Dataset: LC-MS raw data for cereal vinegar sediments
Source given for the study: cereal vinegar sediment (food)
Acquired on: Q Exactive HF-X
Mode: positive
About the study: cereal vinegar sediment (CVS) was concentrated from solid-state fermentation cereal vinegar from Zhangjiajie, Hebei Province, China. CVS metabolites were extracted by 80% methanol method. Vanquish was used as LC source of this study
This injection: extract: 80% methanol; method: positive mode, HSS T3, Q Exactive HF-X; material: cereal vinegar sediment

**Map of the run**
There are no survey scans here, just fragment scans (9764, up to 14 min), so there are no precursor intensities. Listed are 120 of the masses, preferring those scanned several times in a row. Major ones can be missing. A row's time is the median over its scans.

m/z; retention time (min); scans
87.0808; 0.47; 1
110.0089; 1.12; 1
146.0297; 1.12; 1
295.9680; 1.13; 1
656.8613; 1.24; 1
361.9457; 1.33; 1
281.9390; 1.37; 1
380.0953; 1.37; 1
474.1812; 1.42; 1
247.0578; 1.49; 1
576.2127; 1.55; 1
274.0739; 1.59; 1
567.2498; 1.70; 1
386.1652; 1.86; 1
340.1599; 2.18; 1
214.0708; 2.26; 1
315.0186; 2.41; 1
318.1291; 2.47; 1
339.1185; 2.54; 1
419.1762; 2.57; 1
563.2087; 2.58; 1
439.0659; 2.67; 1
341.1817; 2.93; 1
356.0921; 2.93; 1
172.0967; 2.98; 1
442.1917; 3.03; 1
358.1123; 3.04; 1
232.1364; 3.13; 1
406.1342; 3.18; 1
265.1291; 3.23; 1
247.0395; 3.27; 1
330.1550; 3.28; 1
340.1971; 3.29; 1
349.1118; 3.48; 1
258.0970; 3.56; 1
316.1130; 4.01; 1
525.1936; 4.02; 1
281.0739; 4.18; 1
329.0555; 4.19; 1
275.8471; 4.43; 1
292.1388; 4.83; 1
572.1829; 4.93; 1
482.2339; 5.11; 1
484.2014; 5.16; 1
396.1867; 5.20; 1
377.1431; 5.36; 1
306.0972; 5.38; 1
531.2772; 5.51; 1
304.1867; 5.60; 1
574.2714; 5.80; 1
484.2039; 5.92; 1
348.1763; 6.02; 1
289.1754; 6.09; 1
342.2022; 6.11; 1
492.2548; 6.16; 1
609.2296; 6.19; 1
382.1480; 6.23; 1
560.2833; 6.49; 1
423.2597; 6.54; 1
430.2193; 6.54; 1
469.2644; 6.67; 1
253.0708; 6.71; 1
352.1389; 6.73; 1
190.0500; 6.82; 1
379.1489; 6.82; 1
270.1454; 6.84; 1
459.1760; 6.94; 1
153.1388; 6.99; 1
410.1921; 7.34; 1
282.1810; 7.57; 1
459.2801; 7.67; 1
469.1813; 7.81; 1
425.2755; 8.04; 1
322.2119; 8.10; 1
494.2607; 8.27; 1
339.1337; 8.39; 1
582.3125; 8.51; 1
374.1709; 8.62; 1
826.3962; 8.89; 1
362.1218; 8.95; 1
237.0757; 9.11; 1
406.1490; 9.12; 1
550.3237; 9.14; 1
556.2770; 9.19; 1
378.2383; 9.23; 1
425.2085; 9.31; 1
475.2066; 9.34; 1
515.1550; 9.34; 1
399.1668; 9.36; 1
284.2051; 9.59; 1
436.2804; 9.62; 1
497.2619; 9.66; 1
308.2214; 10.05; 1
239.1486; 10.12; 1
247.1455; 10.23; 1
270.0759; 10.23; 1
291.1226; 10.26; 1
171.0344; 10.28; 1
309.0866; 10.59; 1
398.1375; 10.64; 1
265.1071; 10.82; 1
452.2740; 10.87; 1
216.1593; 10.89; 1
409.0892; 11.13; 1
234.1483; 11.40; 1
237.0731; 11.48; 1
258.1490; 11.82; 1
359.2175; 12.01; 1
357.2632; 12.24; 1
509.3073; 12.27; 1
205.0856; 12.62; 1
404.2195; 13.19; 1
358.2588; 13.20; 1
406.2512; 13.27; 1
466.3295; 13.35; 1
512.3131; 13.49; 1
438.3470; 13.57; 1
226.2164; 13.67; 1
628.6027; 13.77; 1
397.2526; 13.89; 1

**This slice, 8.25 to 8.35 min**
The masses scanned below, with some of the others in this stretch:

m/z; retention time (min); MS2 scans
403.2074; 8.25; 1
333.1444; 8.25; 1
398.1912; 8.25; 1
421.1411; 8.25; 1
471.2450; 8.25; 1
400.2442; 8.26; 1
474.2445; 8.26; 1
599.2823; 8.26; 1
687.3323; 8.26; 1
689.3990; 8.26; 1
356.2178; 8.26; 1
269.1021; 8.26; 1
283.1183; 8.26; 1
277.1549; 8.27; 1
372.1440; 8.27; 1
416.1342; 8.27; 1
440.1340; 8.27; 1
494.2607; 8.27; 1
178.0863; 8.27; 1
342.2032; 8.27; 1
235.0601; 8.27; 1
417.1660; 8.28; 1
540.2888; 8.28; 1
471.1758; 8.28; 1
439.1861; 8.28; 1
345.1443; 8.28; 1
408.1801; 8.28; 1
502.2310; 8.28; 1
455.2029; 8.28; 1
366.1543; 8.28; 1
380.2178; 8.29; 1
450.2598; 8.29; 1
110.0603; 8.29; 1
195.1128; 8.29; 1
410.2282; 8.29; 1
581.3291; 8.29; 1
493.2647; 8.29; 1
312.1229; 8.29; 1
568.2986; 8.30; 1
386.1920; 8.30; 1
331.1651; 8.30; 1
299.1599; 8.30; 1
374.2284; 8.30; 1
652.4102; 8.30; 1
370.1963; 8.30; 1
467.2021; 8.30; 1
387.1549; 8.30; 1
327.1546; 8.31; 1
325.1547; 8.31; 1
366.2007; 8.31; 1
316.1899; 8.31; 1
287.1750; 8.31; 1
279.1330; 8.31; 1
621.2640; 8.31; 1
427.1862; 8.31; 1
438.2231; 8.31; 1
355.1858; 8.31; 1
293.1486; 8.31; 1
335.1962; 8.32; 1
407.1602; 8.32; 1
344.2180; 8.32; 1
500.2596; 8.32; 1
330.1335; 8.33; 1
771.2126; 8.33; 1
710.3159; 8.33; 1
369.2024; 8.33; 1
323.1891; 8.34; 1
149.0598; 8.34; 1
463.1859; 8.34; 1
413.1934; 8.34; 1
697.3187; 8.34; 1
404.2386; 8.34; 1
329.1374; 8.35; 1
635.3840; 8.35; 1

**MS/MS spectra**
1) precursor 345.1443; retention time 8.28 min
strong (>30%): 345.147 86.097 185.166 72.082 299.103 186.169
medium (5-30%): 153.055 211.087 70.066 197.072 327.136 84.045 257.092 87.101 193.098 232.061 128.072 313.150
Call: Ion formula C18H21N2O5+; adduct and structure open. Confidence 0.91.
Annotated peaks:
  70.066 = C4H8N+
  72.082 = C4H10N+
  84.045 = C4H6NO+
  86.097 = C5H12N+
  128.072 = C6H10NO2+
  153.055 = C8H9O3+
  193.098 = C10H13N2O2+
  197.072 = C12H9N2O+
  211.087 = C13H11N2O+
  232.061 = C12H10NO4+
  299.103 = C16H15N2O4+ (C2H6O lost)
  327.136 = C18H19N2O4+ (H2O lost)
  345.147 = C18H21N2O5+ (precursor)

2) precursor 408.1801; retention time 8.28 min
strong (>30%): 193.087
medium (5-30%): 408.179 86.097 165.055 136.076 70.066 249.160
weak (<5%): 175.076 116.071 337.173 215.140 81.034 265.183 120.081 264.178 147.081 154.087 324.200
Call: Tentative composition C24H26NO5+. Confidence 0.53.
Annotated peaks:
  70.066 = C4H8N+
  86.097 = C5H12N+
  136.076 = C8H10NO+
  165.055 = C9H9O3+
  193.087 = C11H13O3+
  408.179 = C24H26NO5+ (precursor)

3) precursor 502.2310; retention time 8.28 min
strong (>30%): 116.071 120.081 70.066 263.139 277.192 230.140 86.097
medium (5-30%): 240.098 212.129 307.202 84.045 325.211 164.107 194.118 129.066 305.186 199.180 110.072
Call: Likely formula C24H31N5O7 ([M+H]+, ion C24H32N5O7+). Confidence 0.89.
Annotated peaks:
  70.066 = C4H8N+
  84.045 = C4H6NO+
  86.097 = C5H12N+
  110.072 = C5H8N3+
  116.071 = C5H10NO2+
  120.081 = C8H10N+
  129.066 = C5H9N2O2+
  164.107 = C10H14NO+
  194.118 = C11H16NO2+
  212.129 = C11H18NO3+
  230.140 = C11H20NO4+
  240.098 = C10H14N3O4+
  263.139 = C14H19N2O3+
  277.192 = C16H25N2O2+
  325.211 = C15H27N5O3+•

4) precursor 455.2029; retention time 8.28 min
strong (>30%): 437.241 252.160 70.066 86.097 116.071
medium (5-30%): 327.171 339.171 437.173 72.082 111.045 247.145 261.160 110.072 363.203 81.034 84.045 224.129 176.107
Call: By mass alone: 116.071 C5H10NO2+, 111.045 C6H7O2+, 110.072 C5H8N3+, 86.097 C5H12N+, 84.045 C4H6NO+, 81.034 C5H5O+, 72.082 C4H10N+, 70.066 C4H8N+. No confident formula. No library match.

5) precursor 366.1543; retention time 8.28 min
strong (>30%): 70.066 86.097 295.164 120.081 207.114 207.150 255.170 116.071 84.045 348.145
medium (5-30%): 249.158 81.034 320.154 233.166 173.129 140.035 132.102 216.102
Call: Tentative composition C18H24NO7+. Confidence 0.79.
Annotated peaks:
  70.066 = C4H8N+
  81.034 = C5H5O+
  84.045 = C4H6NO+
  86.097 = C5H12N+
  116.071 = C5H10NO2+
  120.081 = C8H10N+
  132.102 = C6H14NO2+
  140.035 = C6H6NO3+
  216.102 = C13H14NO2+
  348.145 = C18H22NO6+ (H2O lost)

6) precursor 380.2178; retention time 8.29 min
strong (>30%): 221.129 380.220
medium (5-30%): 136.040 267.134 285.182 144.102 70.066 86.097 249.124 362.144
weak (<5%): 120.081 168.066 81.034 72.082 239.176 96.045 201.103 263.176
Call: Ion formula C19H30N3O5+; adduct and structure open. Confidence 0.96.
Annotated peaks:
  70.066 = C4H8N+
  72.082 = C4H10N+
  81.034 = C5H5O+
  86.097 = C5H12N+
  96.045 = C5H6NO+
  120.081 = C8H10N+
  136.040 = C7H6NO2+
  144.102 = C7H14NO2+
  168.066 = C8H10NO3+
  221.129 = C12H17N2O2+
  239.176 = C13H23N2O2+
  249.124 = C13H17N2O3+
  267.134 = C13H19N2O4+
  285.182 = C14H25N2O4+ (C5H5NO lost)
  380.220 = C19H30N3O5+ (precursor)

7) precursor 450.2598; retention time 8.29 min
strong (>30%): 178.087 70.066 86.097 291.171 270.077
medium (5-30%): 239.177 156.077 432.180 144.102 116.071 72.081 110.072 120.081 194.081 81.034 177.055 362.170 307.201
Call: Ranked ion formulas (unconfirmed): C23H36N3O6+ 0.53. The first would be C23H35N3O6 as [M+H]+. Under C23H36N3O6+: peaks explained: 291.171 C16H23N2O3+, 239.177 C13H23N2O2+, 194.081 C10H12NO3+, 178.087 C10H12NO2+, 177.055 C10H9O3+, 156.077 C6H10N3O2+, 144.102 C7H14NO2+, 120.081 C8H10N+, 116.071 C5H10NO2+, 110.072 C5H8N3+, 86.097 C5H12N+, 81.034 C5H5O+, 72.081 C4H10N+, 70.066 C4H8N+. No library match.

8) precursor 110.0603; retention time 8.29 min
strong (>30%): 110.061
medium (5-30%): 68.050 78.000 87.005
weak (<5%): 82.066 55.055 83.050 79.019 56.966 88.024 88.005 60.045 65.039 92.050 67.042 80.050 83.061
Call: Tentative composition C6H8NO+. Confidence 0.55.
Annotated peaks:
  55.055 = C4H7+ (C2HNO lost)
  68.050 = C4H6N+ (C2H2O lost)
  79.019 = C5H3O+ (CH5N lost)
  82.066 = C5H8N+ (CO lost)
  83.050 = C5H7O+ (HCN lost)
  110.061 = C6H8NO+ (precursor)

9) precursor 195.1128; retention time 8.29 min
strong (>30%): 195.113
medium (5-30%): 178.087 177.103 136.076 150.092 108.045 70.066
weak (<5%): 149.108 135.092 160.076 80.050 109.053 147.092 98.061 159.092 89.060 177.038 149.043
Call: Ion formula C10H15N2O2+; adduct and structure open. Confidence 0.99.
Annotated peaks:
  70.066 = C4H8N+
  80.050 = C5H6N+
  98.061 = C5H8NO+ (C5H7NO lost)
  108.045 = C6H6NO+ (C4H9NO lost)
  135.092 = C8H11N2+ (C2H4O2 lost)
  136.076 = C8H10NO+ (C2H5NO lost)
  147.092 = C9H11N2+ (CH4O2 lost)
  149.108 = C9H13N2+ (CH2O2 lost)
  150.092 = C9H12NO+ (CH3NO lost)
  159.092 = C10H11N2+ (2 H2O lost)
  160.076 = C10H10NO+ (H2O + NH3 lost)
  177.103 = C10H13N2O+ (H2O lost)
  178.087 = C10H12NO2+ (NH3 lost)
  195.113 = C10H15N2O2+ (precursor)

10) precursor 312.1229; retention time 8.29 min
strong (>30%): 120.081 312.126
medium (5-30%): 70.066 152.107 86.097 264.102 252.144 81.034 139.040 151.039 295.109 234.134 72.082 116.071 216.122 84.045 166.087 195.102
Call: Tentative composition C18H18NO4+. Confidence 0.52.
Annotated peaks:
  70.066 = C4H8N+
  72.082 = C4H10N+
  81.034 = C5H5O+
  84.045 = C4H6NO+
  116.071 = C5H10NO2+
  120.081 = C8H10N+
  139.040 = C7H7O3+
  151.039 = C8H7O3+
  166.087 = C9H12NO2+
  312.126 = C18H18NO4+ (precursor)

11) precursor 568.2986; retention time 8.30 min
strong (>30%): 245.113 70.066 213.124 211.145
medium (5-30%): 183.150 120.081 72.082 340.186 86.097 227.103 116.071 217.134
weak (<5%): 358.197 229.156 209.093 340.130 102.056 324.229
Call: By mass alone: 120.081 C8H10N+, 116.071 C5H10NO2+, 86.097 C5H12N+, 72.082 C4H10N+, 70.066 C4H8N+. No confident formula. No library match.

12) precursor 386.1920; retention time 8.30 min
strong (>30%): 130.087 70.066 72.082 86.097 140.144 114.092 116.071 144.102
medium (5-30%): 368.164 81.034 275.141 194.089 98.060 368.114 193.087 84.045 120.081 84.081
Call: Tentative composition C17H28N3O7+. Confidence 0.56.
Annotated peaks:
  70.066 = C4H8N+
  72.082 = C4H10N+
  81.034 = C5H5O+
  84.045 = C4H6NO+
  84.081 = C5H10N+
  86.097 = C5H12N+
  98.060 = C5H8NO+
  114.092 = C6H12NO+
  116.071 = C5H10NO2+
  120.081 = C8H10N+
  130.087 = C6H12NO2+
  140.144 = C9H18N+
  144.102 = C7H14NO2+
  193.087 = C11H13O3+
  275.141 = C15H19N2O3+

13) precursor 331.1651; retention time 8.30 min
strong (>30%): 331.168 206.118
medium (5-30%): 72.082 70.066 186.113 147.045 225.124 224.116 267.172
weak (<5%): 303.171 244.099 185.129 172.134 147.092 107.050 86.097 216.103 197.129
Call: Ion formula C18H23N2O4+; adduct and structure open. Confidence 0.98.
Annotated peaks:
  70.066 = C4H8N+
  72.082 = C4H10N+
  86.097 = C5H12N+
  107.050 = C7H7O+
  147.045 = C9H7O2+
  147.092 = C9H11N2+
  172.134 = C9H18NO2+
  185.129 = C9H17N2O2+
  186.113 = C9H16NO3+
  197.129 = C10H17N2O2+
  206.118 = C12H16NO2+
  216.103 = C13H14NO2+
  225.124 = C11H17N2O3+
  244.099 = C14H14NO3+ (C4H9NO lost)
  303.171 = C17H23N2O3+ (CO lost)
  331.168 = C18H23N2O4+ (precursor)

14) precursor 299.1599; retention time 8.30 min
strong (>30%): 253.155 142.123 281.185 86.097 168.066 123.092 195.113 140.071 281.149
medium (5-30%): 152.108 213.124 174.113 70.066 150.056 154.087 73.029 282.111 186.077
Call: Likely formula C14H22N2O5 ([M+H]+, ion C14H23N2O5+). Confidence 0.88.
Annotated peaks:
  70.066 = C4H8N+
  73.029 = C3H5O2+
  86.097 = C5H12N+
  123.092 = C7H11N2+
  140.071 = C7H10NO2+
  142.123 = C8H16NO+
  150.056 = C8H8NO2+
  152.108 = C9H14NO+
  154.087 = C8H12NO2+
  168.066 = C8H10NO3+
  174.113 = C8H16NO3+
  186.077 = C8H12NO4+
  195.113 = C10H15N2O2+
  213.124 = C10H17N2O3+ (C4H6O2 lost)
  253.155 = C13H21N2O3+ (CH2O2 lost)

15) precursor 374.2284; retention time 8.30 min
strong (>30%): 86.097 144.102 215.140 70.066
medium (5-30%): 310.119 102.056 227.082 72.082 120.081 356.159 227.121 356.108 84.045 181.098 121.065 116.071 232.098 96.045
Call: Likely formula C17H31N3O6 ([M+H]+, ion C17H32N3O6+). Confidence 0.95.
Annotated peaks:
  70.066 = C4H8N+
  72.082 = C4H10N+
  84.045 = C4H6NO+
  86.097 = C5H12N+
  96.045 = C5H6NO+
  102.056 = C4H8NO2+
  116.071 = C5H10NO2+
  120.081 = C8H10N+
  121.065 = C8H9O+
  144.102 = C7H14NO2+
  181.098 = C9H13N2O2+
  215.140 = C10H19N2O3+

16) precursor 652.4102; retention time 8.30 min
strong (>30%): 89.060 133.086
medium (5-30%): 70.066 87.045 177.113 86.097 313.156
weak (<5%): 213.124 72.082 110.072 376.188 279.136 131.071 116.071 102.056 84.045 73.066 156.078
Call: Tentative composition C28H62NO15+. Confidence 0.90.
Annotated peaks:
  87.045 = C4H7O2+
  89.060 = C4H9O2+
  133.086 = C6H13O3+
  177.113 = C8H17O4+

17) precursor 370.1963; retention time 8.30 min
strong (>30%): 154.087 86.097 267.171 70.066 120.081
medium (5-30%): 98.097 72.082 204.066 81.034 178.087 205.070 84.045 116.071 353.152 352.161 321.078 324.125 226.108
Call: By mass alone: 154.087 C8H12NO2+, 120.081 C8H10N+, 116.071 C5H10NO2+, 98.097 C6H12N+, 86.097 C5H12N+, 84.045 C4H6NO+, 81.034 C5H5O+, 72.082 C4H10N+. Ranked ion formulas (unconfirmed): C17H28N3O6+ 0.08. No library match.

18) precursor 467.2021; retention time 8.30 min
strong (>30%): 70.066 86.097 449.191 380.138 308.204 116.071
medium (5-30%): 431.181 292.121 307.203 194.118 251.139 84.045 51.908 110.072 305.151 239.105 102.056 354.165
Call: Mass differences fit C6H10O5 to 305.151. By mass alone: 116.071 C5H10NO2+, 110.072 C5H8N3+, 102.056 C4H8NO2+, 86.097 C5H12N+, 84.045 C4H6NO+, 70.066 C4H8N+. No confident formula. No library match.

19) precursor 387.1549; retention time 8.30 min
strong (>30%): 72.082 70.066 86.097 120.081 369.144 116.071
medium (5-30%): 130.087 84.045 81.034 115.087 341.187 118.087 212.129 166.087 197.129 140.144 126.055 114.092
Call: Tentative composition C20H23N2O6+. This ion alone may not settle the call. Confidence 0.59.
Annotated peaks:
  70.066 = C4H8N+
  72.082 = C4H10N+
  81.034 = C5H5O+
  84.045 = C4H6NO+
  86.097 = C5H12N+
  114.092 = C6H12NO+
  115.087 = C5H11N2O+
  116.071 = C5H10NO2+
  118.087 = C5H12NO2+
  120.081 = C8H10N+
  126.055 = C6H8NO2+
  130.087 = C6H12NO2+
  166.087 = C9H12NO2+
  197.129 = C10H17N2O2+
  212.129 = C11H18NO3+

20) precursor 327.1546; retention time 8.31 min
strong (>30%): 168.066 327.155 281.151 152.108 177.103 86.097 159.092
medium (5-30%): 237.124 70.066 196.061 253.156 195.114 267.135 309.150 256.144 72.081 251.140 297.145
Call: Likely formula C15H22N2O6 ([M+H]+, ion C15H23N2O6+). Confidence 0.86.
Annotated peaks:
  70.066 = C4H8N+
  72.081 = C4H10N+
  86.097 = C5H12N+
  152.108 = C9H14NO+
  159.092 = C10H11N2+
  168.066 = C8H10NO3+
  177.103 = C10H13N2O+
  195.114 = C10H15N2O2+
  196.061 = C9H10NO4+
  237.124 = C12H17N2O3+ (C3H6O3 lost)
  251.140 = C13H19N2O3+ (C2H4O3 lost)
  253.156 = C13H21N2O3+ (C2H2O3 lost)
  267.135 = C13H19N2O4+ (C2H4O2 lost)
  281.151 = C14H21N2O4+ (CH2O2 lost)
  297.145 = C14H21N2O5+ (CH2O lost)
  327.155 = C15H23N2O6+ (precursor)

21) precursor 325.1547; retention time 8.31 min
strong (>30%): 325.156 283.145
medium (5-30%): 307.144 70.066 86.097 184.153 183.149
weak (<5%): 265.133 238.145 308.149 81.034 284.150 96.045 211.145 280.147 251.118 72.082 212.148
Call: Ion formula C19H21N2O3+; adduct and structure open. Confidence 0.92.
Annotated peaks:
  70.066 = C4H8N+
  72.082 = C4H10N+
  81.034 = C5H5O+
  86.097 = C5H12N+
  96.045 = C5H6NO+
  251.118 = C16H15N2O+ (C3H6O2 lost)
  283.145 = C17H19N2O2+ (C2H2O lost)
  325.156 = C19H21N2O3+ (precursor)

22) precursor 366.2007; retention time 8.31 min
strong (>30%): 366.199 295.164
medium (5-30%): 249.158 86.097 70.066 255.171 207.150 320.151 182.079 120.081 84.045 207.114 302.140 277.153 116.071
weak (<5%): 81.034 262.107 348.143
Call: By mass alone: 120.081 C8H10N+, 116.071 C5H10NO2+, 86.097 C5H12N+, 84.045 C4H6NO+, 81.034 C5H5O+, 70.066 C4H8N+. No confident formula. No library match.

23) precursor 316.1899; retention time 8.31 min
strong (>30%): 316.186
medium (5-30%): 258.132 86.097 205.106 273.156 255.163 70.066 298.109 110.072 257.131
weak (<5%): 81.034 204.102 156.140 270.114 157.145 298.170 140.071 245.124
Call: By mass alone: 156.140 C9H18NO+, 140.071 C7H10NO2+, 110.072 C5H8N3+, 86.097 C5H12N+, 81.034 C5H5O+, 70.066 C4H8N+. No confident formula. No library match.

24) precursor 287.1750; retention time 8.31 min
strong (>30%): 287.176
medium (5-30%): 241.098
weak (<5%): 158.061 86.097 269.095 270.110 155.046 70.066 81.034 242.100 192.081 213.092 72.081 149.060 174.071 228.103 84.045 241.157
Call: By mass alone: 86.097 C5H12N+, 81.034 C5H5O+, 72.081 C4H10N+, 70.066 C4H8N+. No confident formula. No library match.

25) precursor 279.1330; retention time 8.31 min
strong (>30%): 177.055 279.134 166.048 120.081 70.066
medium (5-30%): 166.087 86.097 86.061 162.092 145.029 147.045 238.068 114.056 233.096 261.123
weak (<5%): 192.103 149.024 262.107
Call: By mass alone: 120.081 C8H10N+, 114.056 C5H8NO2+, 86.097 C5H12N+, 86.061 C4H8NO+, 70.066 C4H8N+. No confident formula. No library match.

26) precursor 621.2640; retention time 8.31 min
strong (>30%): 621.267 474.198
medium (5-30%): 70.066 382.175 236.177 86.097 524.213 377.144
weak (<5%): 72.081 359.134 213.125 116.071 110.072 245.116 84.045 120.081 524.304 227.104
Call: Level 4: C32H37FN6O4S | [M+H]+.
Annotated peaks:
  70.066 = C4H8N+
  72.081 = C4H10N+
  84.045 = C4H6NO+
  86.097 = C5H12N+
  110.072 = C5H8N3+
  116.071 = C5H10NO2+
  120.081 = C8H10N+
  227.104 = C10H15N2O4+
  236.177 = C13H22N3O+
  245.116 = C11H13N6O+
  524.304 = C32H38N5O2+ (FNO2S lost)
  621.267 = C32H38FN6O4S+ (precursor)

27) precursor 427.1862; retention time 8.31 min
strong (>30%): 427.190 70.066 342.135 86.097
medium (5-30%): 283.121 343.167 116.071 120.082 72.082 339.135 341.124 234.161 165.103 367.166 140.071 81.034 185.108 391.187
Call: Tentative composition C23H27N2O6+. This ion alone may not settle the call. Confidence 0.59.
Annotated peaks:
  70.066 = C4H8N+
  72.082 = C4H10N+
  81.034 = C5H5O+
  86.097 = C5H12N+
  116.071 = C5H10NO2+
  120.082 = C8H10N+
  140.071 = C7H10NO2+
  165.103 = C9H13N2O+
  185.108 = C12H13N2+
  283.121 = C17H17NO3+•
  339.135 = C19H19N2O4+ (C4H8O2 lost)
  342.135 = C19H20NO5+ (C4H7NO lost)
  343.167 = C19H23N2O4+ (C4H4O2 lost)
  367.166 = C21H23N2O4+ (C2H4O2 lost)
  427.190 = C23H27N2O6+ (precursor)

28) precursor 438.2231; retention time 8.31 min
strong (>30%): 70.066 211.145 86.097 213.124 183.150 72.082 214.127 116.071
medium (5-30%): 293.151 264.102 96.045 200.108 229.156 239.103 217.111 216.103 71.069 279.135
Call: By mass alone: 116.071 C5H10NO2+, 96.045 C5H6NO+, 86.097 C5H12N+, 72.082 C4H10N+, 70.066 C4H8N+. Ranked ion formulas (unconfirmed): C21H32N3O7+ 0.31. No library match.

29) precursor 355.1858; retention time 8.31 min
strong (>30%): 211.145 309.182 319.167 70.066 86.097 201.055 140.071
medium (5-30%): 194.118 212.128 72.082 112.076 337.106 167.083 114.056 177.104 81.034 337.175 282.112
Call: Likely formula C17H26N2O6 ([M+H]+, ion C17H27N2O6+). Confidence 0.83.
Annotated peaks:
  70.066 = C4H8N+
  72.082 = C4H10N+
  81.034 = C5H5O+
  86.097 = C5H12N+
  112.076 = C6H10NO+
  114.056 = C5H8NO2+
  140.071 = C7H10NO2+
  167.083 = C8H11N2O2+
  177.104 = C10H13N2O+
  194.118 = C11H16NO2+
  211.145 = C11H19N2O2+
  212.128 = C11H18NO3+
  282.112 = C14H18O6+•
  309.182 = C16H25N2O4+ (CH2O2 lost)
  319.167 = C17H23N2O4+ (2 H2O lost)

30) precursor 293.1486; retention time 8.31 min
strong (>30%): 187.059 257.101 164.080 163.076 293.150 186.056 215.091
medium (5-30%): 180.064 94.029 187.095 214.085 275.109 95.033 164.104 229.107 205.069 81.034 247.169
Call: Tentative composition C15H21N2O4+. This ion alone may not settle the call.

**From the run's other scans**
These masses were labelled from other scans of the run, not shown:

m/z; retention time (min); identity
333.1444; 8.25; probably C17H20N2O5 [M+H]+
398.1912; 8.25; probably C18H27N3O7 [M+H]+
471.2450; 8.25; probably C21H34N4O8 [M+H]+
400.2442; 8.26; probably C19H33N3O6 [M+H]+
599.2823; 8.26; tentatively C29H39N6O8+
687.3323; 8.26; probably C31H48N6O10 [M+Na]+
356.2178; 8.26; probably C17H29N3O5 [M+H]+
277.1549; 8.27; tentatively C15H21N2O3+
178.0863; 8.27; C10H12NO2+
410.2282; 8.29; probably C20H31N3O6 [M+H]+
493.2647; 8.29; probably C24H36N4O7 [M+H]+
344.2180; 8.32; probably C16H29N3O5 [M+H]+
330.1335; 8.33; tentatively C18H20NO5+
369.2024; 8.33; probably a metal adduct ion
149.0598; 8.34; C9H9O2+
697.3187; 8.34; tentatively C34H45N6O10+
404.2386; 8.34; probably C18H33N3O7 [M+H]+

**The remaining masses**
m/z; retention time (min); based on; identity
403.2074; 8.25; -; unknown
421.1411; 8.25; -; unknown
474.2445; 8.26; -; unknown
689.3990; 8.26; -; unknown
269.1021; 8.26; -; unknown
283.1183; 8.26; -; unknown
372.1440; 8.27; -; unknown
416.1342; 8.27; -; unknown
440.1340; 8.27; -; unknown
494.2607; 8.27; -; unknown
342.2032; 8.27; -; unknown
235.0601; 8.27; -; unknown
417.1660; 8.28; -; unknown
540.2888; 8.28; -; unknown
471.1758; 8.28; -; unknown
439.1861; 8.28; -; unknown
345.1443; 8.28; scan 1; C18H21N2O5+
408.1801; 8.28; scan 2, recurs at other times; tentatively C24H26NO5+ (perhaps background, or a peak's tail)
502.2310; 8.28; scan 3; probably C24H31N5O7 [M+H]+
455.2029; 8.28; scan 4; unknown
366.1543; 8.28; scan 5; tentatively C18H24NO7+
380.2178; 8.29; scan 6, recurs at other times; C19H30N3O5+ (perhaps background, or a peak's tail)
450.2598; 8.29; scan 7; unknown
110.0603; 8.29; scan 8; tentatively C6H8NO+
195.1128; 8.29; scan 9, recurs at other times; C10H15N2O2+ (perhaps background, or a peak's tail)
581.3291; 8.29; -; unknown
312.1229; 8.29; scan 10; tentatively C18H18NO4+
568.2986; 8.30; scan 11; unknown
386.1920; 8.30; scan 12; tentatively C17H28N3O7+
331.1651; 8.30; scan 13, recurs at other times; C18H23N2O4+ (perhaps background, or a peak's tail)
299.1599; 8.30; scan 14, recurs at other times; probably C14H22N2O5 [M+H]+ (perhaps background, or a peak's tail)
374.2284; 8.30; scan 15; probably C17H31N3O6 [M+H]+
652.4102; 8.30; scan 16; tentatively C28H62NO15+
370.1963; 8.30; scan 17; unknown
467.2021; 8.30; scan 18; unknown
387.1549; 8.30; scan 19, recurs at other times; tentatively C20H23N2O6+ (perhaps background, or a peak's tail)
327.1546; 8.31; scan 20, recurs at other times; probably C15H22N2O6 [M+H]+ (perhaps background, or a peak's tail)
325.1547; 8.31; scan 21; C19H21N2O3+
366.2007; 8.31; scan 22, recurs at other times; unknown (perhaps background, or a peak's tail)
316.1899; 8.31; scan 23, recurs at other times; unknown (perhaps background, or a peak's tail)
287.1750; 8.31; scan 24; unknown
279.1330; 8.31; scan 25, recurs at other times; unknown (perhaps background, or a peak's tail)
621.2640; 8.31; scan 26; probably C32H37FN6O4S [M+H]+
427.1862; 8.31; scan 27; tentatively C23H27N2O6+
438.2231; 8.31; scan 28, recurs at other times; unknown (perhaps background, or a peak's tail)
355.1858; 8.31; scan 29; probably C17H26N2O6 [M+H]+
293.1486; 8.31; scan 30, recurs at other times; tentatively C15H21N2O4+ (perhaps background, or a peak's tail)
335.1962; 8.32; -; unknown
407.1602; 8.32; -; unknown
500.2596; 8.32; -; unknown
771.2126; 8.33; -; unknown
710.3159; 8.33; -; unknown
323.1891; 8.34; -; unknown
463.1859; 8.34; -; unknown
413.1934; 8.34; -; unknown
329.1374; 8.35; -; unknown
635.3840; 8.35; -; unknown